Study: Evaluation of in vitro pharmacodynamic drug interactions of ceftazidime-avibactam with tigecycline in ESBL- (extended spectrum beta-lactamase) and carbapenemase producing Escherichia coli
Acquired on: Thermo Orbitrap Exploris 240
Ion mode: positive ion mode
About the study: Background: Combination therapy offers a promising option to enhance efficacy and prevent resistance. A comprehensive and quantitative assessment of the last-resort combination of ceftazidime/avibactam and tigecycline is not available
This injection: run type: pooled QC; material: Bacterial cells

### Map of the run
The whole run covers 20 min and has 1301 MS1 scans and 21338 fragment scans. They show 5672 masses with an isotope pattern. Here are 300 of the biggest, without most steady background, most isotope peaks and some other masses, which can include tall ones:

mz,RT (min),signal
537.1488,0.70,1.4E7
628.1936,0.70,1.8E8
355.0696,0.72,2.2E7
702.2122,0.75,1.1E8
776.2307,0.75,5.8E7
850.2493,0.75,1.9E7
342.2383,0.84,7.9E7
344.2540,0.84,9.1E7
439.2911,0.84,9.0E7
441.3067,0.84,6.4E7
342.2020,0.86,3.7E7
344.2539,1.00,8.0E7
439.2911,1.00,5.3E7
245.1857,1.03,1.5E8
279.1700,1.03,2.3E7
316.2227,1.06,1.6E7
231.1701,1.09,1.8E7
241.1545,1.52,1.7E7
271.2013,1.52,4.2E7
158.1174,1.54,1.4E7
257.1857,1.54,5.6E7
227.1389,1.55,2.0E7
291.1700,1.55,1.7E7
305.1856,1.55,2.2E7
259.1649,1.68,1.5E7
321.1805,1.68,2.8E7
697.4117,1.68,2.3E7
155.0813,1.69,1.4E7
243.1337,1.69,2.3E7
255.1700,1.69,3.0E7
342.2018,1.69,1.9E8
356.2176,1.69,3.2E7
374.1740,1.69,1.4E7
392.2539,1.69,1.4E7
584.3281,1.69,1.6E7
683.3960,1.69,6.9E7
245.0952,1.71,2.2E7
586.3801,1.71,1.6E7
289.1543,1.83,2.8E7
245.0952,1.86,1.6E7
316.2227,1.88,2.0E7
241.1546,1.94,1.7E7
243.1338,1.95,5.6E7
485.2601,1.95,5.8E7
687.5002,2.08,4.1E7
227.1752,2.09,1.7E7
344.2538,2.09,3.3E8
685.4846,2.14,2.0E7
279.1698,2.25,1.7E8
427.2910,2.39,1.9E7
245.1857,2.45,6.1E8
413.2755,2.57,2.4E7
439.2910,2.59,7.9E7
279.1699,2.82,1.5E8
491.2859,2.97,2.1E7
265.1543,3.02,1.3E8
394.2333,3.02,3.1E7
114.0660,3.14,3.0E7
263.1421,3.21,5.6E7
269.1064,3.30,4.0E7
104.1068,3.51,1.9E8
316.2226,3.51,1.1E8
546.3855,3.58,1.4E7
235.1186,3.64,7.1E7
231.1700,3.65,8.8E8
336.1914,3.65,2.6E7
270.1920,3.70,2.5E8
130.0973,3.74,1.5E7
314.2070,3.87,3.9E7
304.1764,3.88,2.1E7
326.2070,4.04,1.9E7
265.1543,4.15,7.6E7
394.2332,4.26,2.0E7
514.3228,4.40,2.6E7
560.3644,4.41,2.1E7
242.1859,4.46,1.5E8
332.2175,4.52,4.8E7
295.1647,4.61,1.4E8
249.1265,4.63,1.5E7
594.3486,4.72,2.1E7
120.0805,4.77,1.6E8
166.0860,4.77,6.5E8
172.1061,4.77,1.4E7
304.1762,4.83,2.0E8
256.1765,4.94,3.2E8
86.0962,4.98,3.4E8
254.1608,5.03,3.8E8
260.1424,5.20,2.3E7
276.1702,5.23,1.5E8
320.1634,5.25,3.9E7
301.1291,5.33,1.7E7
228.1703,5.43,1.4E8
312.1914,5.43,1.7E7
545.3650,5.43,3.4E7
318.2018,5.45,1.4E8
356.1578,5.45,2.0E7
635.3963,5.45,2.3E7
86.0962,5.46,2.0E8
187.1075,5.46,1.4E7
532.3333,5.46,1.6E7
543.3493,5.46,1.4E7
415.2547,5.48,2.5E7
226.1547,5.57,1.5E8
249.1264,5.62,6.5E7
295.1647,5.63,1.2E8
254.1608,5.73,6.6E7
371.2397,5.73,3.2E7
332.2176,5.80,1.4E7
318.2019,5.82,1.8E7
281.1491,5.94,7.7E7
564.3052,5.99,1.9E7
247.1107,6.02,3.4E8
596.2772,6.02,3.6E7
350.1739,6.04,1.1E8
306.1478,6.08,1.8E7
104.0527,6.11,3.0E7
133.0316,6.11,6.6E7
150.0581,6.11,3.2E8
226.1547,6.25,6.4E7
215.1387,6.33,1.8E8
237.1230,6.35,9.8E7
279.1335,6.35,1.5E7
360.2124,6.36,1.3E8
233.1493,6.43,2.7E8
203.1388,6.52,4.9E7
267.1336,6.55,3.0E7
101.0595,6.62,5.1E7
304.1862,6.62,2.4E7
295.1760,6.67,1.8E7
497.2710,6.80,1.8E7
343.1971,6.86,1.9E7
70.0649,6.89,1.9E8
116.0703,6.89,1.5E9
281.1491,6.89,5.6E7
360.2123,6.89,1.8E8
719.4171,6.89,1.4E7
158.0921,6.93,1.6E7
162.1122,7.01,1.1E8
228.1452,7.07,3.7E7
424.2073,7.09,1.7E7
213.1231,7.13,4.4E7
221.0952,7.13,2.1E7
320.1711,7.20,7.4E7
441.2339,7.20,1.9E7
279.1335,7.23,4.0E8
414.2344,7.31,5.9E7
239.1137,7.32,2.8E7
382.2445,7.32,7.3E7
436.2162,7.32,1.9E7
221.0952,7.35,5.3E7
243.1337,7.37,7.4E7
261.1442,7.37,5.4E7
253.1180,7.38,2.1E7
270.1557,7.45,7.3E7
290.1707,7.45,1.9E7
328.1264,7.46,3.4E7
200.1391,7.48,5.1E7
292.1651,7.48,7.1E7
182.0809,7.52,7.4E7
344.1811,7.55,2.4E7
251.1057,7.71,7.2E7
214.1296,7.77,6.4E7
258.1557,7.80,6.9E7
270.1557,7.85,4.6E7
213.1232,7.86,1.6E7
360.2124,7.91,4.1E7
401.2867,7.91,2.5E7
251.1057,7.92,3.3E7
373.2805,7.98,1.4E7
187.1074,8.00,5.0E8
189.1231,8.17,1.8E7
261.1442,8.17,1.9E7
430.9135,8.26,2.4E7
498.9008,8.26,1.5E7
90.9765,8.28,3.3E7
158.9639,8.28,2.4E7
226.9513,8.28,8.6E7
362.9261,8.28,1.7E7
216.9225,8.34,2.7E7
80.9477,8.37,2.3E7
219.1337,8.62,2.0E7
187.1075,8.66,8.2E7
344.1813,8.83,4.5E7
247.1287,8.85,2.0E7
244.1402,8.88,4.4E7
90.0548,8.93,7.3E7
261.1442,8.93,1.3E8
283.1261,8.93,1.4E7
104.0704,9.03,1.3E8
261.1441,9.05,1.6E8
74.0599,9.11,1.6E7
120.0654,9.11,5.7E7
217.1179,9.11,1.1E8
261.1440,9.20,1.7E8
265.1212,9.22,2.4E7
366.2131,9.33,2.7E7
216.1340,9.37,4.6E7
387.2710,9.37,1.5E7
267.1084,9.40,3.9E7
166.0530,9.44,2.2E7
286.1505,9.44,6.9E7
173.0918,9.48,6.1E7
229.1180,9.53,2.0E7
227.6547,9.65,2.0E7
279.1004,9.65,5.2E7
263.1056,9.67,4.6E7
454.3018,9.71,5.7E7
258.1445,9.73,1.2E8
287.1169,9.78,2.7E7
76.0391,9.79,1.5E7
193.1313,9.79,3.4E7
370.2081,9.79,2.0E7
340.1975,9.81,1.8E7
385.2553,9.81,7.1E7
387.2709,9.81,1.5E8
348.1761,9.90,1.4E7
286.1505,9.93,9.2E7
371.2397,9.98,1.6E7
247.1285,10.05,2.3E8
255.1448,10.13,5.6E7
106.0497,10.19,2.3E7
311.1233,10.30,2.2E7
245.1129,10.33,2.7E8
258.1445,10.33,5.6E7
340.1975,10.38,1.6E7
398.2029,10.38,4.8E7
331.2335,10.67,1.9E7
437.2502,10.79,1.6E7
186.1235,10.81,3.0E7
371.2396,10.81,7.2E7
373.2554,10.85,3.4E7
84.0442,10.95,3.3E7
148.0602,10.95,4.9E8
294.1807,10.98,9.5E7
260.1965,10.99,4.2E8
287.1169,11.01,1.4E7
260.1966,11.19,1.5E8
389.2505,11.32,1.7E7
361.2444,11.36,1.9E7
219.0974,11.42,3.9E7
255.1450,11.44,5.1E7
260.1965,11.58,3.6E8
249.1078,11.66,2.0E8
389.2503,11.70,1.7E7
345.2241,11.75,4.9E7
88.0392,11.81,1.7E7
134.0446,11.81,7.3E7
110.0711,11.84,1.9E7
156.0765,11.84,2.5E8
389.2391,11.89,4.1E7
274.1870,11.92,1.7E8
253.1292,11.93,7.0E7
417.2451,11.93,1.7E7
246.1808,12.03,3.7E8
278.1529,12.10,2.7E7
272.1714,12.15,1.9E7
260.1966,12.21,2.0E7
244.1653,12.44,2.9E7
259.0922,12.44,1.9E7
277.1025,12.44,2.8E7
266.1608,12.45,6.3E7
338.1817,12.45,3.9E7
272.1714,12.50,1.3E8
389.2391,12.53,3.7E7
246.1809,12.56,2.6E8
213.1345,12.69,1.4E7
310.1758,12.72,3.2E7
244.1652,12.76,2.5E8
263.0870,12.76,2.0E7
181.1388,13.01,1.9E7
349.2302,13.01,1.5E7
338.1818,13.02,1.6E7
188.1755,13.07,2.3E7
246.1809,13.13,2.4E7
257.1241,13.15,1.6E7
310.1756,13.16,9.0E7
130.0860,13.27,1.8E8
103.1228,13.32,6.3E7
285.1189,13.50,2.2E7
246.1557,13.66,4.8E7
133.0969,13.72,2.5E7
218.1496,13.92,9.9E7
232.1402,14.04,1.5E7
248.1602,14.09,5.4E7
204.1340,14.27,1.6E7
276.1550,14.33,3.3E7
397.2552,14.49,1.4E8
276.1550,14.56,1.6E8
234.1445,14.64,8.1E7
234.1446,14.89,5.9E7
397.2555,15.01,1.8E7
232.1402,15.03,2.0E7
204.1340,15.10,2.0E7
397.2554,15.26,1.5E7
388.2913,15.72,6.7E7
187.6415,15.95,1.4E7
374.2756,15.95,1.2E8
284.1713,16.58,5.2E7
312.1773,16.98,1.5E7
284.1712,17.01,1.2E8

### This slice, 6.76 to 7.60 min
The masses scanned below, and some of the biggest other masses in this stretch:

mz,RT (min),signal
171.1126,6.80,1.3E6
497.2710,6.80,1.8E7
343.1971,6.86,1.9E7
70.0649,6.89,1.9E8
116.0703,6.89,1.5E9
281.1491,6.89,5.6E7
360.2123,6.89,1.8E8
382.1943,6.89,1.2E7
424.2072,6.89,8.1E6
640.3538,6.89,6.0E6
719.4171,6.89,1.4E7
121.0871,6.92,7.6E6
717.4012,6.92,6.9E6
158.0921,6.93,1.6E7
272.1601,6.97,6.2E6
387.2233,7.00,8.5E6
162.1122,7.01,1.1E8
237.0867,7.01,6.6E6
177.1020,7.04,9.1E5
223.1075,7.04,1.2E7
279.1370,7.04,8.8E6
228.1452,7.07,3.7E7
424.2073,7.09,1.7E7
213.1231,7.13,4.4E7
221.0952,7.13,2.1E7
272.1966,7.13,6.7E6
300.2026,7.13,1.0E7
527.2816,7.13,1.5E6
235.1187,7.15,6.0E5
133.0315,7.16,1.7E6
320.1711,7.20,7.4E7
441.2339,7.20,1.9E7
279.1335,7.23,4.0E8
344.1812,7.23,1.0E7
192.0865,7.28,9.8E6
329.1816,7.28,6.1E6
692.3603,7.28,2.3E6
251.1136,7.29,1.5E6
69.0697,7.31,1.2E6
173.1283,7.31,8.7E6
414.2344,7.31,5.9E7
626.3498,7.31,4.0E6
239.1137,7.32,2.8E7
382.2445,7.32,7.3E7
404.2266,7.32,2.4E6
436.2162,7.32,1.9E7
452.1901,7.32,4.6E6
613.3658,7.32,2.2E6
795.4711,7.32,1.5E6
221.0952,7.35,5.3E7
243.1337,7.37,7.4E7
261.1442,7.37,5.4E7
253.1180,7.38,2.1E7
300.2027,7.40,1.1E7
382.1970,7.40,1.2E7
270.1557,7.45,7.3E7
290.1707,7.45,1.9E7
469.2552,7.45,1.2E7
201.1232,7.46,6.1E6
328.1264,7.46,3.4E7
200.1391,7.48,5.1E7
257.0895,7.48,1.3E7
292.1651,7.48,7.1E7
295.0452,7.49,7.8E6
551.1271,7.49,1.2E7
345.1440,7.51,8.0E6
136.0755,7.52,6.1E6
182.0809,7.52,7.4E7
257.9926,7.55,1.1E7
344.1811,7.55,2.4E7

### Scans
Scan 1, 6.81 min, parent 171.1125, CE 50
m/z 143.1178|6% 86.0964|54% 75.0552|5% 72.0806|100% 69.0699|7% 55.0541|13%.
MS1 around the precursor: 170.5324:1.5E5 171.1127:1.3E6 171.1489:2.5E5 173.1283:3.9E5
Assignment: The ion is C8H15N2O2+. This scan alone may not settle the call. Confidence 0.98.
Annotated peaks:
143.1178 C7H15N2O+ (CO lost)
86.0964 C5H12N+ (C3H3NO2 lost)
75.0552 C2H7N2O+ (C6H8O lost)
72.0806 C4H10N+ (C4H5NO2 lost)
69.0699 C5H9+ (C3H6N2O2 lost)
55.0541 C4H7+ (C4H8N2O2 lost)

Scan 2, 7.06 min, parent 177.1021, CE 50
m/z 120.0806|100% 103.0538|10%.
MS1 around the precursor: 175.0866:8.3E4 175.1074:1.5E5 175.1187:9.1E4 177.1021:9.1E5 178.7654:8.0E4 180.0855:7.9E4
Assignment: The ion is C10H13N2O+. Possibly formed in the source. Confidence 1.00.
Annotated peaks:
120.0806 C8H10N+ (C2H3NO lost)
103.0538 C8H7+ (C2H6N2O lost)

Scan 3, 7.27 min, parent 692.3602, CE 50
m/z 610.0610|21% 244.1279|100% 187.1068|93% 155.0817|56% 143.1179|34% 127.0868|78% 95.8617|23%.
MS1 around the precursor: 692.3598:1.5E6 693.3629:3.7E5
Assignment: Tentatively Gly-Val-Tyr, CC(C)C(NC(=O)CN)C(=O)NC(Cc1ccc(O)cc1)C(=O)O or a related isomer (C16H23N3O5, [2M+NH4]+). Another ion of the same compound would help confirm this. Confidence 0.52.
Annotated peaks:
187.1068 C8H15N2O3+
155.0817 C7H11N2O2+
143.1179 C7H15N2O+
127.0868 C6H11N2O+

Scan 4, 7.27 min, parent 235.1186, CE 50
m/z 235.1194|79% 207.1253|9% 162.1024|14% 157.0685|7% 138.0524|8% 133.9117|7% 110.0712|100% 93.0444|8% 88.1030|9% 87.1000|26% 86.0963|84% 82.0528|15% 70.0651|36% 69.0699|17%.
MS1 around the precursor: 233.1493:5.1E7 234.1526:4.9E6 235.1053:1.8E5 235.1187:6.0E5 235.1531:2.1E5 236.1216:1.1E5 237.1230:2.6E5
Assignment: Tentatively Cyclo(his-pro), O=C1C(Cc2cnc[nH]2)N=C(O)C2CCCN12 (C11H14N4O2, [M+H]+). Confidence 0.55.
Possible structures for C11H14N4O2 [M+H]+ (probability):
Cyclo(his-pro), O=C1C(Cc2cnc[nH]2)N=C(O)C2CCCN12: 0.55
something else: 0.45
Annotated peaks:
235.1194 C11H15N4O2+ precursor
162.1024 C9H12N3+ (C2H3NO2 lost)
110.0712 C5H8N3+ (C6H7NO2 lost)
93.0444 C5H5N2+ (C6H10N2O2 lost)
86.0963 C5H12N+ (C6H3N3O2 lost)
70.0651 C4H8N+ (C7H7N3O2 lost)
69.0699 C5H9+ (C6H6N4O2 lost)

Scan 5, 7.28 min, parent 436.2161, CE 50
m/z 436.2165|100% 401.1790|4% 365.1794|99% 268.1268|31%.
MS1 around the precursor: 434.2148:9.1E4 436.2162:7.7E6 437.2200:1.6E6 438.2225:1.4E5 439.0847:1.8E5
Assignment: Tentatively CC(N)C(=O)NC(C(=O)NCC(=O)N1CCCC1C(=O)NC(C)C(=O)O)C(C)C or a related isomer (C18H31N5O6, [M+Na]+). Confidence 0.51.
Possible structures for C18H31N5O6 [M+Na]+ (probability):
CC(N)C(=O)NC(C(=O)NCC(=O)N1CCCC1C(=O)NC(C)C(=O)O)C(C)C: 0.26
something else: 0.74
Annotated peaks:
436.2165 C18H31N5NaO6+ precursor
365.1794 C15H26N4NaO5+ (C3H5NO lost)
268.1268 C10H19N3NaO4+ (C8H12N2O2 lost)

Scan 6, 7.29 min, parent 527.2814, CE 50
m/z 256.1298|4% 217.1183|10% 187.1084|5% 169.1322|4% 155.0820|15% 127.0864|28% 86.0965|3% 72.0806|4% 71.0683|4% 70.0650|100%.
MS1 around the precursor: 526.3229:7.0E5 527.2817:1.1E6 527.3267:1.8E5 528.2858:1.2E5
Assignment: Ion formula probably C23H39N6O8+. Confidence 0.70.
Annotated peaks:
217.1183 C9H17N2O4+
187.1084 C8H15N2O3+
155.0820 C7H11N2O2+
127.0864 C6H11N2O+
72.0806 C4H10N+
70.0650 C4H8N+

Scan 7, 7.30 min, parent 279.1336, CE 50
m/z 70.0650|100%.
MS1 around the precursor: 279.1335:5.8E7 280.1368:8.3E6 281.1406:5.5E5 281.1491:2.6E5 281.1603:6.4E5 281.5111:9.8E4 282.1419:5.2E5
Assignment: Ion C14H19N2O4+, likely [M+H]+ of C14H18N2O4; structure open. Confidence 0.73.
Possible structures for C14H18N2O4 [M+H]+ (probability):
prolyltyrosine, O=C(O)C(Cc1ccc(O)cc1)NC(=O)C1CCCN1: 0.11
something else: 0.89
Annotated peaks:
70.0650 C4H8N+

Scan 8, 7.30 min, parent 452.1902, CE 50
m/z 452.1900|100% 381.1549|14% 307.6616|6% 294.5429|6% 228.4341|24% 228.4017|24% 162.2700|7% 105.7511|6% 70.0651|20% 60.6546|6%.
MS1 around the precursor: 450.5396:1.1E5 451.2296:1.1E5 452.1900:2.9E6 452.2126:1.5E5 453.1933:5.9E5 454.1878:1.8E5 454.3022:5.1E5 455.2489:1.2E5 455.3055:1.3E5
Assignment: Appears at about the same time as scan 5, and together they fit one molecule, C18H31N5O6, as [M+Na]+ there and [M+K]+ here. The ion is then C18H31KN5O6+.

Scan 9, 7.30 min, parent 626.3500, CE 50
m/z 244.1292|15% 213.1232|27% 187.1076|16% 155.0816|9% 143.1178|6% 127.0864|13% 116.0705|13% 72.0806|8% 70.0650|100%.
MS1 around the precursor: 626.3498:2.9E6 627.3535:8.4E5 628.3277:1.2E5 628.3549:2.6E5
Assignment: Small ions: 155.0816 C7H11N2O2+, 143.1178 C7H15N2O+, 127.0864 C6H11N2O+, 116.0705 C5H10NO2+, 72.0806 C4H10N+, 70.0650 C4H8N+. Candidate ion formulas, none certain: C28H48N7O9+, score 0.37.

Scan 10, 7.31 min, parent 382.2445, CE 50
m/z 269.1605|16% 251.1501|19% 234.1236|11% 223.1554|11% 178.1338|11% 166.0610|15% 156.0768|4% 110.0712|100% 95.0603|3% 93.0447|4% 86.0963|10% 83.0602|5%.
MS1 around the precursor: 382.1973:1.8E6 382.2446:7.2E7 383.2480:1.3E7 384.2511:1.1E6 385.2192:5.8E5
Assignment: Ion C18H32N5O4+, likely [M+H]+ of C18H31N5O4; structure open. Confidence 1.00. Likely class: Polypeptides.
Possible structures for C18H31N5O4 [M+H]+ (probability):
CC(C)CC(N)C(=O)NC(Cc1cnc[nH]1)C(=O)NC(CC(C)C)C(=O)O: 0.15
CCC(C)C(NC(=O)C(Cc1cnc[nH]1)NC(=O)C(N)CC(C)C)C(=O)O: 0.09
CCC(C)C(N)C(=O)NC(Cc1cnc[nH]1)C(=O)NC(CC(C)C)C(=O)O: 0.05
CCC(C)C(N)C(=O)NC(Cc1cnc[nH]1)C(=O)NC(C(=O)O)C(C)CC: 0.04
something else: 0.67
Annotated peaks:
269.1605 C12H21N4O3+ (C6H11NO lost)
251.1501 C12H19N4O2+ (C6H13NO2 lost)
234.1236 C12H16N3O2+ (C6H16N2O2 lost)
223.1554 C11H19N4O+ (C7H13NO3 lost)
178.1338 C10H16N3+
166.0610 C7H8N3O2+
110.0712 C5H8N3+
86.0963 C5H12N+
83.0602 C4H7N2+

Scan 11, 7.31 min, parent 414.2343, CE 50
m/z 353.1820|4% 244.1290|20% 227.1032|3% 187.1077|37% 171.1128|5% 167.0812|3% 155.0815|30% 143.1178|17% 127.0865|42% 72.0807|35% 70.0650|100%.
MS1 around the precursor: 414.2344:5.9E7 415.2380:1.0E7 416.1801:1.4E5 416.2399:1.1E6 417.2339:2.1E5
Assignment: Comes out with scan 5, and together they fit one molecule, C18H31N5O6, as [M+Na]+ there and [M+H]+ here. Tentatively CC(N)C(=O)NC(C(=O)NCC(=O)N1CCCC1C(=O)NC(C)C(=O)O)C(C)C or a related isomer (C18H31N5O6, [M+H]+). Confidence 0.51. Likely class: Polypeptides.
Possible structures for C18H31N5O6 [M+H]+ (probability):
CC(N)C(=O)NC(C(=O)NCC(=O)N1CCCC1C(=O)NC(C)C(=O)O)C(C)C: 0.39
CC(NC(=O)C1CCCN1C(=O)CNC(=O)C(C)NC(=O)C(N)C(C)C)C(=O)O (in silico): 0.03
something else: 0.58
Annotated peaks:
353.1820 C16H25N4O5+ (C2H7NO lost)
244.1290 C10H18N3O4+ (C8H14N2O2 lost)
187.1077 C8H15N2O3+
171.1128 C8H15N2O2+
155.0815 C7H11N2O2+
143.1178 C7H15N2O+
127.0865 C6H11N2O+
72.0807 C4H10N+
70.0650 C4H8N+

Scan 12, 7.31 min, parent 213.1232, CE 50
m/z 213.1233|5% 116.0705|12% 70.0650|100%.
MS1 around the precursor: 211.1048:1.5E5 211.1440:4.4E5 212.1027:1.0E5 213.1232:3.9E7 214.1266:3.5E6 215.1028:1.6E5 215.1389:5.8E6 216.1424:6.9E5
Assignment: Tentatively Pro-Pro, O=C(O)C1CCCN1C(=O)C1CCCN1 or a related isomer (C10H16N2O3, [M+H]+). Confidence 0.60. Likely class: Carboxylic acids and derivatives.
Annotated peaks:
213.1233 C10H17N2O3+ precursor
116.0705 C5H10NO2+ (C5H7NO lost)
70.0650 C4H8N+ (C6H9NO3 lost)

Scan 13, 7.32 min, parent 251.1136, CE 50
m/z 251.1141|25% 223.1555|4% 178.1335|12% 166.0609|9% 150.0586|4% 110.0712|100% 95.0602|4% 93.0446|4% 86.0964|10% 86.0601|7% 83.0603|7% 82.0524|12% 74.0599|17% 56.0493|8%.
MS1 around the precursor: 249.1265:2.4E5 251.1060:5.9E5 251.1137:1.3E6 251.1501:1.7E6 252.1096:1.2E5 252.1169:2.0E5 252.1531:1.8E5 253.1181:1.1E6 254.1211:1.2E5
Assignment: Ion C11H15N4O3+, likely [M+H]+ of C11H14N4O3; structure open. Confidence 0.86. Likely class: Carboxylic acids and derivatives. The spectrum may be mixed.
Annotated peaks:
251.1141 C11H15N4O3+ precursor
166.0609 C7H8N3O2+ (C4H7NO lost)
110.0712 C5H8N3+ (C6H7NO3 lost)
95.0602 C5H7N2+ (C6H8N2O3 lost)
93.0446 C5H5N2+ (C6H10N2O3 lost)
86.0964 C5H12N+ (C6H3N3O3 lost)
86.0601 C4H8NO+ (C7H7N3O2 lost)
83.0603 C4H7N2+ (C7H8N2O3 lost)
74.0599 C3H8NO+ (C8H7N3O2 lost)
56.0493 C3H6N+ (C8H9N3O3 lost)

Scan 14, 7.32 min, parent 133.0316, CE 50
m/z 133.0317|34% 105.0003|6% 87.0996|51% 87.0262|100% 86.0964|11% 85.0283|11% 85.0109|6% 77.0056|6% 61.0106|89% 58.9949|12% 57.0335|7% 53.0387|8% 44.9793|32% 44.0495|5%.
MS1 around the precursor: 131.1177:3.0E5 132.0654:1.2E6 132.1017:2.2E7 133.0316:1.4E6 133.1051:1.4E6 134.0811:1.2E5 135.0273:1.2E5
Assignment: Losses from the precursor: CH2O2 to 87.0262, CH4S to 85.0283. Small ions: 85.0283 C4H5O2+, 57.0335 C3H5O+, 53.0387 C4H5+.

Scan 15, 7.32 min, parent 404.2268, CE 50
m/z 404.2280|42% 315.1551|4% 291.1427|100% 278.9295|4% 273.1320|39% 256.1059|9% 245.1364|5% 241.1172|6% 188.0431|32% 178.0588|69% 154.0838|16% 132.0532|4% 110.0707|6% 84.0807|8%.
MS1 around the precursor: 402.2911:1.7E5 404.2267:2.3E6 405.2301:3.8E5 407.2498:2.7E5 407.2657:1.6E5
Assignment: Comes out with scan 10, and the two masses fit one molecule, C18H31N5O4, as [M+H]+ there and [M+Na]+ here. Tentatively CCC(C)C(NC(=O)C(Cc1cnc[nH]1)NC(=O)C(N)CC(C)C)C(=O)O or a related isomer (C18H31N5O4, [M+Na]+). Confidence 0.51. Likely class: Polypeptides.
Annotated peaks:
404.2280 C18H31N5NaO4+ precursor
291.1427 C12H20N4NaO3+ (C6H11NO lost)
273.1320 C12H18N4NaO2+ (C6H13NO2 lost)
256.1059 C12H15N3NaO2+ (C6H16N2O2 lost)
245.1364 C11H18N4NaO+ (C7H13NO3 lost)
241.1172 C11H17N2O4+ (C7H14N3Na lost)
188.0431 C7H7N3NaO2+
178.0588 C6H9N3NaO2+
154.0838 C6H13NNaO2+
132.0532 C5H7N3Na+
110.0707 C5H8N3+
84.0807 C5H10N+

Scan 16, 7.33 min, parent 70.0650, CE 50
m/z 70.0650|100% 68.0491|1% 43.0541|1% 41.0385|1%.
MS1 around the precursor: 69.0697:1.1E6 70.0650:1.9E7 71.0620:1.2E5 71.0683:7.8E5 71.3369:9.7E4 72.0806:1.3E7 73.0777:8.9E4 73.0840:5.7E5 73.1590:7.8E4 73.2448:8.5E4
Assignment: The ion is C4H8N+. Possibly formed in the source. Confidence 0.99.
Annotated peaks:
70.0650 C4H8N+ precursor
43.0541 C3H7+ (HCN lost)
41.0385 C3H5+ (CH3N lost)

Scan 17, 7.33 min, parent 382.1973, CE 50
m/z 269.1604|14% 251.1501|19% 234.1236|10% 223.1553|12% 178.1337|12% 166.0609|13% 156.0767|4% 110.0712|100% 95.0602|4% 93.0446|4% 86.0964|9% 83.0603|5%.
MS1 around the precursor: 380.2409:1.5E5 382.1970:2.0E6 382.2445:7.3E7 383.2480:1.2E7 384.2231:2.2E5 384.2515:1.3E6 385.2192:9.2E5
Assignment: Ion C18H28N3O6+, likely [M+H]+ of C18H27N3O6; structure open. This scan alone may not settle the call. Confidence 0.93. The spectrum may be mixed.
Possible structures for C18H27N3O6 [M+H]+ (probability):
Thr-Val-Tyr, CC(C)C(NC(=O)C(N)C(C)O)C(=O)NC(Cc1ccc(O)cc1)C(=O)O: 0.47
Val-Thr-Tyr, CC(C)C(N)C(=O)NC(C(=O)NC(Cc1ccc(O)cc1)C(=O)O)C(C)O: 0.04
something else: 0.49
Annotated peaks:
234.1236 C12H16N3O2+ (C6H12O4 lost)
178.1337 C10H16N3+
166.0609 C7H8N3O2+
156.0767 C6H10N3O2+
110.0712 C5H8N3+
93.0446 C5H5N2+
86.0964 C5H12N+
83.0603 C4H7N2+

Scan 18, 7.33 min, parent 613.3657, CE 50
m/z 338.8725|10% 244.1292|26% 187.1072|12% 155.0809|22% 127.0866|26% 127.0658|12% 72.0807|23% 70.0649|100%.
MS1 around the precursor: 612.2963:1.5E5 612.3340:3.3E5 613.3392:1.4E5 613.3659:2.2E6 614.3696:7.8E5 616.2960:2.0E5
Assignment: Small ions: 155.0809 C7H11N2O2+, 127.0866 C6H11N2O+, 72.0807 C4H10N+, 70.0649 C4H8N+. Candidate ion formulas, none certain: C27H49N8O8+, score 0.13.

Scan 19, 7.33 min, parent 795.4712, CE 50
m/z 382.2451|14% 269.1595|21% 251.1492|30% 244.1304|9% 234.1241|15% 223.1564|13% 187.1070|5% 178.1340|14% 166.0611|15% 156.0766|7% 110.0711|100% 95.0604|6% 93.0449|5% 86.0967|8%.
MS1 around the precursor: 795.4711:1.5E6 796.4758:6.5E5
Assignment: Small ions: 156.0766 C6H10N3O2+, 110.0711 C5H8N3+, 95.0604 C5H7N2+, 86.0967 C5H12N+.

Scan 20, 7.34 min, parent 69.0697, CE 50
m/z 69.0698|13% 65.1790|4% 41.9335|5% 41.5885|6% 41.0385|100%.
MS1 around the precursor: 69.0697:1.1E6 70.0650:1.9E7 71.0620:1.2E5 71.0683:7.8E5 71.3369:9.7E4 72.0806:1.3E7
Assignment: The ion is C5H9+. This scan alone may not settle the call. Confidence 0.93.
Annotated peaks:
69.0698 C5H9+ precursor
41.0385 C3H5+ (C2H4 lost)

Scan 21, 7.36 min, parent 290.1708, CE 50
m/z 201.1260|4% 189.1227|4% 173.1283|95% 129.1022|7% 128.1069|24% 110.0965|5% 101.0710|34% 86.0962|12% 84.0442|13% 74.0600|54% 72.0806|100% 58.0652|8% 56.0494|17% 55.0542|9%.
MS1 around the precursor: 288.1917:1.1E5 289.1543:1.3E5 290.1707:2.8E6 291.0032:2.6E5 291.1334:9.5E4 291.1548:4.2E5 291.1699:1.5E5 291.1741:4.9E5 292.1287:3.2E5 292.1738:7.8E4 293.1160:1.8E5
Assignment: Tentatively Thr-Val-Ala, CC(NC(=O)C(NC(=O)C(N)C(C)O)C(C)C)C(=O)O or a related isomer (C12H23N3O5, [M+H]+). Confidence 0.61.
Annotated peaks:
189.1227 C8H17N2O3+ (C4H7NO2 lost)
173.1283 C8H17N2O2+ (C4H7NO3 lost)
129.1022 C6H13N2O+ (C6H11NO4 lost)
128.1069 C7H14NO+ (C5H10N2O4 lost)
110.0965 C7H12N+ (C5H12N2O5 lost)
101.0710 C4H9N2O+ (C8H15NO4 lost)
86.0962 C5H12N+
84.0442 C4H6NO+
74.0600 C3H8NO+
72.0806 C4H10N+
58.0652 C3H8N+
56.0494 C3H6N+
55.0542 C4H7+

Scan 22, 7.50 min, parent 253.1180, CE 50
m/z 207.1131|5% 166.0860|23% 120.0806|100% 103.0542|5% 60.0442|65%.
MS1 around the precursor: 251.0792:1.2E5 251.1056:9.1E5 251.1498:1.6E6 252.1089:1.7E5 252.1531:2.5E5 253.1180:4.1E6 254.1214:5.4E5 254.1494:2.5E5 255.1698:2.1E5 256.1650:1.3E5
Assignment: Level 3: C12H16N2O4 | [M+H]+ | Ser-phe or isomer | c1ccccc1CC(NC(=O)C(N)CO)C(=O)O. Compound class: Carboxylic acids and derivatives.
Annotated peaks:
207.1131 C11H15N2O2+ (CH2O2 lost)
166.0860 C9H12NO2+ (C3H5NO2 lost)
120.0806 C8H10N+ (C4H7NO4 lost)
60.0442 C2H6NO+ (C10H11NO3 lost)

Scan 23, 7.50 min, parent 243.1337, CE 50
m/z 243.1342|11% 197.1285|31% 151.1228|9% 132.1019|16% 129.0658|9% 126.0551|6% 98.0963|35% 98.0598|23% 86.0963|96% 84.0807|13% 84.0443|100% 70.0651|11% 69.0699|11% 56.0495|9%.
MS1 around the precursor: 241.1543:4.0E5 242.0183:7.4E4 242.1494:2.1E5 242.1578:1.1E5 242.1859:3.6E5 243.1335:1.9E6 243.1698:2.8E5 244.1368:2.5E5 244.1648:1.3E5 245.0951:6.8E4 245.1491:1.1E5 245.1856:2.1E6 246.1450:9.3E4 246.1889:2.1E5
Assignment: The ion is C11H19N2O4+. Confidence 1.00. Likely class: Carboxylic acids and derivatives.
Annotated peaks:
243.1342 C11H19N2O4+ precursor
197.1285 C10H17N2O2+ (CH2O2 lost)
151.1228 C9H15N2+ (C2H4O4 lost)
132.1019 C6H14NO2+ (C5H5NO2 lost)
129.0658 C5H9N2O2+ (C6H10O2 lost)
126.0551 C6H8NO2+ (C5H11NO2 lost)
98.0963 C6H12N+ (C5H7NO4 lost)
98.0598 C5H8NO+ (C6H11NO3 lost)
86.0963 C5H12N+ (C6H7NO4 lost)
84.0807 C5H10N+ (C6H9NO4 lost)
84.0443 C4H6NO+ (C7H13NO3 lost)
70.0651 C4H8N+ (C7H11NO4 lost)
69.0699 C5H9+ (C6H10N2O4 lost)
56.0495 C3H6N+ (C8H13NO4 lost)

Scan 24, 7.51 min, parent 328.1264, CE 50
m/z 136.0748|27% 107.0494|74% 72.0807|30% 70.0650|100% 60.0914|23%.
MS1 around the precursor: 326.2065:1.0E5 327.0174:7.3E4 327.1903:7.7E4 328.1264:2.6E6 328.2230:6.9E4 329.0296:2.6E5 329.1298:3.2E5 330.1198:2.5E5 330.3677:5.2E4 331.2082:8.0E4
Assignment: Comes out with scan 21, and the two masses fit one molecule, C12H23N3O5, as [M+H]+ there and [M+K]+ here. That would make the ion C12H23KN3O5+.
Annotated peaks:
136.0748 C8H10NO+
107.0494 C7H7O+
72.0807 C4H10N+
70.0650 C4H8N+

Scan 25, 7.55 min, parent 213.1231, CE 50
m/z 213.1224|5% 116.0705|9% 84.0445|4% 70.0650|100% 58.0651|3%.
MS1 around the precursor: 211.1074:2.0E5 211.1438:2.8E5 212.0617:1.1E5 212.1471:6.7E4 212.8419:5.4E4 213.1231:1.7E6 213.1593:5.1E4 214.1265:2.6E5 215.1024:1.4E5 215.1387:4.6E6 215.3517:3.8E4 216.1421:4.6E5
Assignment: Ion C10H17N2O3+, likely [M+H]+ of C10H16N2O3; structure open. Confidence 1.00. Likely class: Carboxylic acids and derivatives.
Possible structures for C10H16N2O3 [M+H]+ (probability):
Pro-Pro, O=C(O)C1CCCN1C(=O)C1CCCN1: 0.36
something else: 0.64
Annotated peaks:
213.1224 C10H17N2O3+ precursor
116.0705 C5H10NO2+ (C5H7NO lost)
70.0650 C4H8N+ (C6H9NO3 lost)

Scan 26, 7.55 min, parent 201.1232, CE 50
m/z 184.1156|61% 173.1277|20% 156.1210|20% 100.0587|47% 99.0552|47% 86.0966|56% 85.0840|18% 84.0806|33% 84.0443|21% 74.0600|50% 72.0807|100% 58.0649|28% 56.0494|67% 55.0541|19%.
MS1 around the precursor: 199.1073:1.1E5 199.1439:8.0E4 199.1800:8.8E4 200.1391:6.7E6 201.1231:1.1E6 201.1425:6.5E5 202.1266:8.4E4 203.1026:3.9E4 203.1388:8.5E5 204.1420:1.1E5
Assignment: The ion is C9H17N2O3+. Confidence 1.00.
Possible structures for C9H16N2O3 [M+H]+ (probability):
3-[(1R)-1-hydroxyethyl]-6-propan-2-ylpiperazine-2,5-dione, CC(C)C1NC(=O)C(C(C)O)NC1=O: 0.15
something else: 0.85
Annotated peaks:
173.1277 C8H17N2O2+ (CO lost)
99.0552 C4H7N2O+ (C5H10O2 lost)
86.0966 C5H12N+ (C4H5NO3 lost)
84.0806 C5H10N+ (C4H7NO3 lost)
84.0443 C4H6NO+ (C5H11NO2 lost)
74.0600 C3H8NO+ (C6H9NO2 lost)
72.0807 C4H10N+ (C5H7NO3 lost)
58.0649 C3H8N+ (C6H9NO3 lost)
56.0494 C3H6N+ (C6H11NO3 lost)
55.0541 C4H7+ (C5H10N2O3 lost)

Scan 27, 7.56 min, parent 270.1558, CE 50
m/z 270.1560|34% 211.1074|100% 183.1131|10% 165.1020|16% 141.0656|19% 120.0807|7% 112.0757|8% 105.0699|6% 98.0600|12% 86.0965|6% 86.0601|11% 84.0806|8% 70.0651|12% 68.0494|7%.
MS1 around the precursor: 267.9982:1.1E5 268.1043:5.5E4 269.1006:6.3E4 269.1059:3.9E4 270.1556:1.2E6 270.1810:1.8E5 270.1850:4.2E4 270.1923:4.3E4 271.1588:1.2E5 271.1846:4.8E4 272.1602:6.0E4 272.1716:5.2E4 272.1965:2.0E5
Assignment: Ion C11H20N5O3+, likely [M+H]+ of C11H19N5O3; structure open. Confidence 0.95. Likely class: Carboxylic acids and derivatives.
Possible structures for C11H19N5O3 [M+H]+ (probability):
N=C(N)NCCCC1NC(=O)C2CC(O)CN2C1=O (in silico): 0.20
something else: 0.80
Annotated peaks:
270.1560 C11H20N5O3+ precursor
211.1074 C10H15N2O3+ (CH5N3 lost)
183.1131 C9H15N2O2+ (C2H5N3O lost)
165.1020 C9H13N2O+ (C2H7N3O2 lost)
141.0656 C6H9N2O2+ (C5H11N3O lost)
120.0807 C8H10N+ (C3H10N4O3 lost)
112.0757 C6H10NO+ (C5H10N4O2 lost)
105.0699 C8H9+ (C3H11N5O3 lost)
98.0600 C5H8NO+ (C6H12N4O2 lost)
86.0965 C5H12N+ (C6H8N4O3 lost)
86.0601 C4H8NO+ (C7H12N4O2 lost)
84.0806 C5H10N+ (C6H10N4O3 lost)
70.0651 C4H8N+
68.0494 C4H6N+

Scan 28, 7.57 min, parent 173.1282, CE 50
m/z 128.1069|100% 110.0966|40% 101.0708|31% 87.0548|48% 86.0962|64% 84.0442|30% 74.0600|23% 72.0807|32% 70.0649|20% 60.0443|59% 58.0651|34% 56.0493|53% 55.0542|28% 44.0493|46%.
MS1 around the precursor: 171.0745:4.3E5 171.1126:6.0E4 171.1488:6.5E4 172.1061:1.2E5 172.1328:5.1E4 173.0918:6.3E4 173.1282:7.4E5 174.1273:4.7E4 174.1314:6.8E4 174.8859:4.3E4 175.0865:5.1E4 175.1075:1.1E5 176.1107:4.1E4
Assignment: The ion is C8H17N2O2+. Confidence 0.99.
Annotated peaks:
128.1069 C7H14NO+ (CH3NO lost)
110.0966 C7H12N+ (CH5NO2 lost)
101.0708 C4H9N2O+ (C4H8O lost)
87.0548 C3H7N2O+ (C5H10O lost)
86.0962 C5H12N+ (C3H5NO2 lost)
84.0442 C4H6NO+ (C4H11NO lost)
74.0600 C3H8NO+ (C5H9NO lost)
72.0807 C4H10N+ (C4H7NO2 lost)
70.0649 C4H8N+ (C4H9NO2 lost)
60.0443 C2H6NO+ (C6H11NO lost)
58.0651 C3H8N+ (C5H9NO2 lost)
56.0493 C3H6N+ (C5H11NO2 lost)
55.0542 C4H7+ (C4H10N2O2 lost)
44.0493 C2H6N+ (C6H11NO2 lost)

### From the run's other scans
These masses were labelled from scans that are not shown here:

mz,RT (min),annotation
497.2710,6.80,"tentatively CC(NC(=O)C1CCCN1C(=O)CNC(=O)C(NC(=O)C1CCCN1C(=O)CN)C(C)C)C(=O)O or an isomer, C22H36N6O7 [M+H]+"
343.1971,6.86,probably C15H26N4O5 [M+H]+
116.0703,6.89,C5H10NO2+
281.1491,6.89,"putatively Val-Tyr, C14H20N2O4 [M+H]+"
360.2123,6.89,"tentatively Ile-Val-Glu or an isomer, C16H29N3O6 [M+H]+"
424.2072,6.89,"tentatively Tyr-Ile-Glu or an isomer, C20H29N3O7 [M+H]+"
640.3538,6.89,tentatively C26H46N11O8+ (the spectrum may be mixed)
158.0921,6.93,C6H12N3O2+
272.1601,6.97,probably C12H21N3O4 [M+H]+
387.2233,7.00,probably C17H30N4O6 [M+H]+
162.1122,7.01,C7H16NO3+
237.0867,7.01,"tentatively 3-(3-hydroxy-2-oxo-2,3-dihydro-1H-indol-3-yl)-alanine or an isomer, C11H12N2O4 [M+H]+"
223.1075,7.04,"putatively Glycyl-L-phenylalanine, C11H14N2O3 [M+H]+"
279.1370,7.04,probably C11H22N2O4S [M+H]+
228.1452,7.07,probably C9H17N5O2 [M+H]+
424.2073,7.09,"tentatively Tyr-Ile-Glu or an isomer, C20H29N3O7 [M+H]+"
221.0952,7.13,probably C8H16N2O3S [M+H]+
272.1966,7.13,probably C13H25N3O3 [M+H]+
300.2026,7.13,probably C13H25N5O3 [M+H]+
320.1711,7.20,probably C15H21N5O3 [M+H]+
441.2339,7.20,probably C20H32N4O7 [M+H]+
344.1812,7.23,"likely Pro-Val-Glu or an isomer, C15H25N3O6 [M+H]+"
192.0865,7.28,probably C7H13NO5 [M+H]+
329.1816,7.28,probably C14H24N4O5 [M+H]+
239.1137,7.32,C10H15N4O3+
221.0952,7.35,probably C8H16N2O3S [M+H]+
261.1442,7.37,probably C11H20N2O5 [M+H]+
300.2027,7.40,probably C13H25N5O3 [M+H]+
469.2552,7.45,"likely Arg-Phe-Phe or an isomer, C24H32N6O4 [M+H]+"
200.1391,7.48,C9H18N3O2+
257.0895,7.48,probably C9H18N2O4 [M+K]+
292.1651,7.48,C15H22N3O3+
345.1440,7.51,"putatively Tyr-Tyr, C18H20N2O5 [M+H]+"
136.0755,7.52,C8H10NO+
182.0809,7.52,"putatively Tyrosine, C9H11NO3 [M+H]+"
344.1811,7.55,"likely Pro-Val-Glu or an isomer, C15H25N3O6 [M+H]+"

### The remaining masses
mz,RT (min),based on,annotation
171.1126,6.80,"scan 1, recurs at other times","probably C8H15N2O2+ (perhaps background, or a peak's tail)"
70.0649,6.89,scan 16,C4H8N+
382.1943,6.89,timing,probably [M+Na]+ of the molecule that gives 360.2123 (tentatively Ile-Val-Glu or an isomer)
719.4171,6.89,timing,probably [2M+H]+ of the molecule that gives 360.2123 (tentatively Ile-Val-Glu or an isomer)
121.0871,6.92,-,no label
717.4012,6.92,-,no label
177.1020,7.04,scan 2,C10H13N2O+
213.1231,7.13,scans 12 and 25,"tentatively Pro-Pro or an isomer, C10H16N2O3 [M+H]+"
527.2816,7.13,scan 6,tentatively C23H39N6O8+
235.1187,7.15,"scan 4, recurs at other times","tentatively Cyclo(his-pro), C11H14N4O2 [M+H]+ (perhaps background, or a peak's tail)"
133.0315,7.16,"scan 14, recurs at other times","no label (perhaps background, or a peak's tail)"
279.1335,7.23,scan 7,probably C14H18N2O4 [M+H]+
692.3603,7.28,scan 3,"tentatively Gly-Val-Tyr or an isomer, C16H23N3O5 [2M+NH4]+"
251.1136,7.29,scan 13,probably C11H14N4O3 [M+H]+ (the spectrum may be mixed)
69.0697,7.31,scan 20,probably C5H9+
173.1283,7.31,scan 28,C8H17N2O2+
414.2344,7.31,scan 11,"tentatively CC(N)C(=O)NC(C(=O)NCC(=O)N1CCCC1C(=O)NC(C)C(=O)O)C(C)C or an isomer, C18H31N5O6 [M+H]+"
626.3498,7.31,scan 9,no label
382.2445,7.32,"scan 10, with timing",probably [M+H]+ of the molecule that gives 404.2266 (C18H31N5O4)
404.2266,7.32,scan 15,"tentatively CCC(C)C(NC(=O)C(Cc1cnc[nH]1)NC(=O)C(N)CC(C)C)C(=O)O or an isomer, C18H31N5O4 [M+Na]+"
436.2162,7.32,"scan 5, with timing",probably [M+Na]+ of the molecule that gives 414.2344 (C18H31N5O6)
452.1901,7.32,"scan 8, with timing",probably [M+K]+ of the molecule that gives 414.2344 (C18H31N5O6)
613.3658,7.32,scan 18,no label
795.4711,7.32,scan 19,no label
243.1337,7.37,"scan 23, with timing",probably [M+H-H2O]+ of the molecule that gives 261.1442 (C11H20N2O5)
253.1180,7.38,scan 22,"tentatively Ser-phe or an isomer, C12H16N2O4 [M+H]+"
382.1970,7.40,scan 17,probably C18H27N3O6 [M+H]+ (the spectrum may be mixed)
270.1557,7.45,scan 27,probably C11H19N5O3 [M+H]+
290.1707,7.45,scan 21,"tentatively Thr-Val-Ala or an isomer, C12H23N3O5 [M+H]+"
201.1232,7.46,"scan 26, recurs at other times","C9H17N2O3+ (perhaps background, or a peak's tail)"
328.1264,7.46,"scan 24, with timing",probably [M+K]+ of the molecule that gives 290.1707 (tentatively Thr-Val-Ala or an isomer)
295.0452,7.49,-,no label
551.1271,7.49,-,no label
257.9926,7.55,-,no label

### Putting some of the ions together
- At 6.89 min, 3 masses probably come from one molecule, tentatively Ile-Val-Glu or an isomer (C16H29N3O6): 360.2123 [M+H]+, 382.1943 [M+Na]+ and 719.4171 [2M+H]+.
- At 7.31 min, 3 masses probably come from one molecule, tentatively CC(N)C(=O)NC(C(=O)NCC(=O)N1CCCC1C(=O)NC(C)C(=O)O)C(C)C or an isomer (C18H31N5O6): 414.2344 [M+H]+, 436.2162 [M+Na]+ and 452.1901 [M+K]+.
- At 7.32 min, 2 masses probably come from one molecule, tentatively CCC(C)C(NC(=O)C(Cc1cnc[nH]1)NC(=O)C(N)CC(C)C)C(=O)O or an isomer (C18H31N5O4): 404.2266 [M+Na]+ and 382.2445 [M+H]+.
- At 7.37 min, 2 masses probably come from one molecule, C11H20N2O5: 261.1442 [M+H]+ and 243.1337 [M+H-H2O]+.
- At 7.45 min, 2 masses probably come from one molecule, tentatively Thr-Val-Ala or an isomer (C12H23N3O5): 290.1707 [M+H]+ and 328.1264 [M+K]+.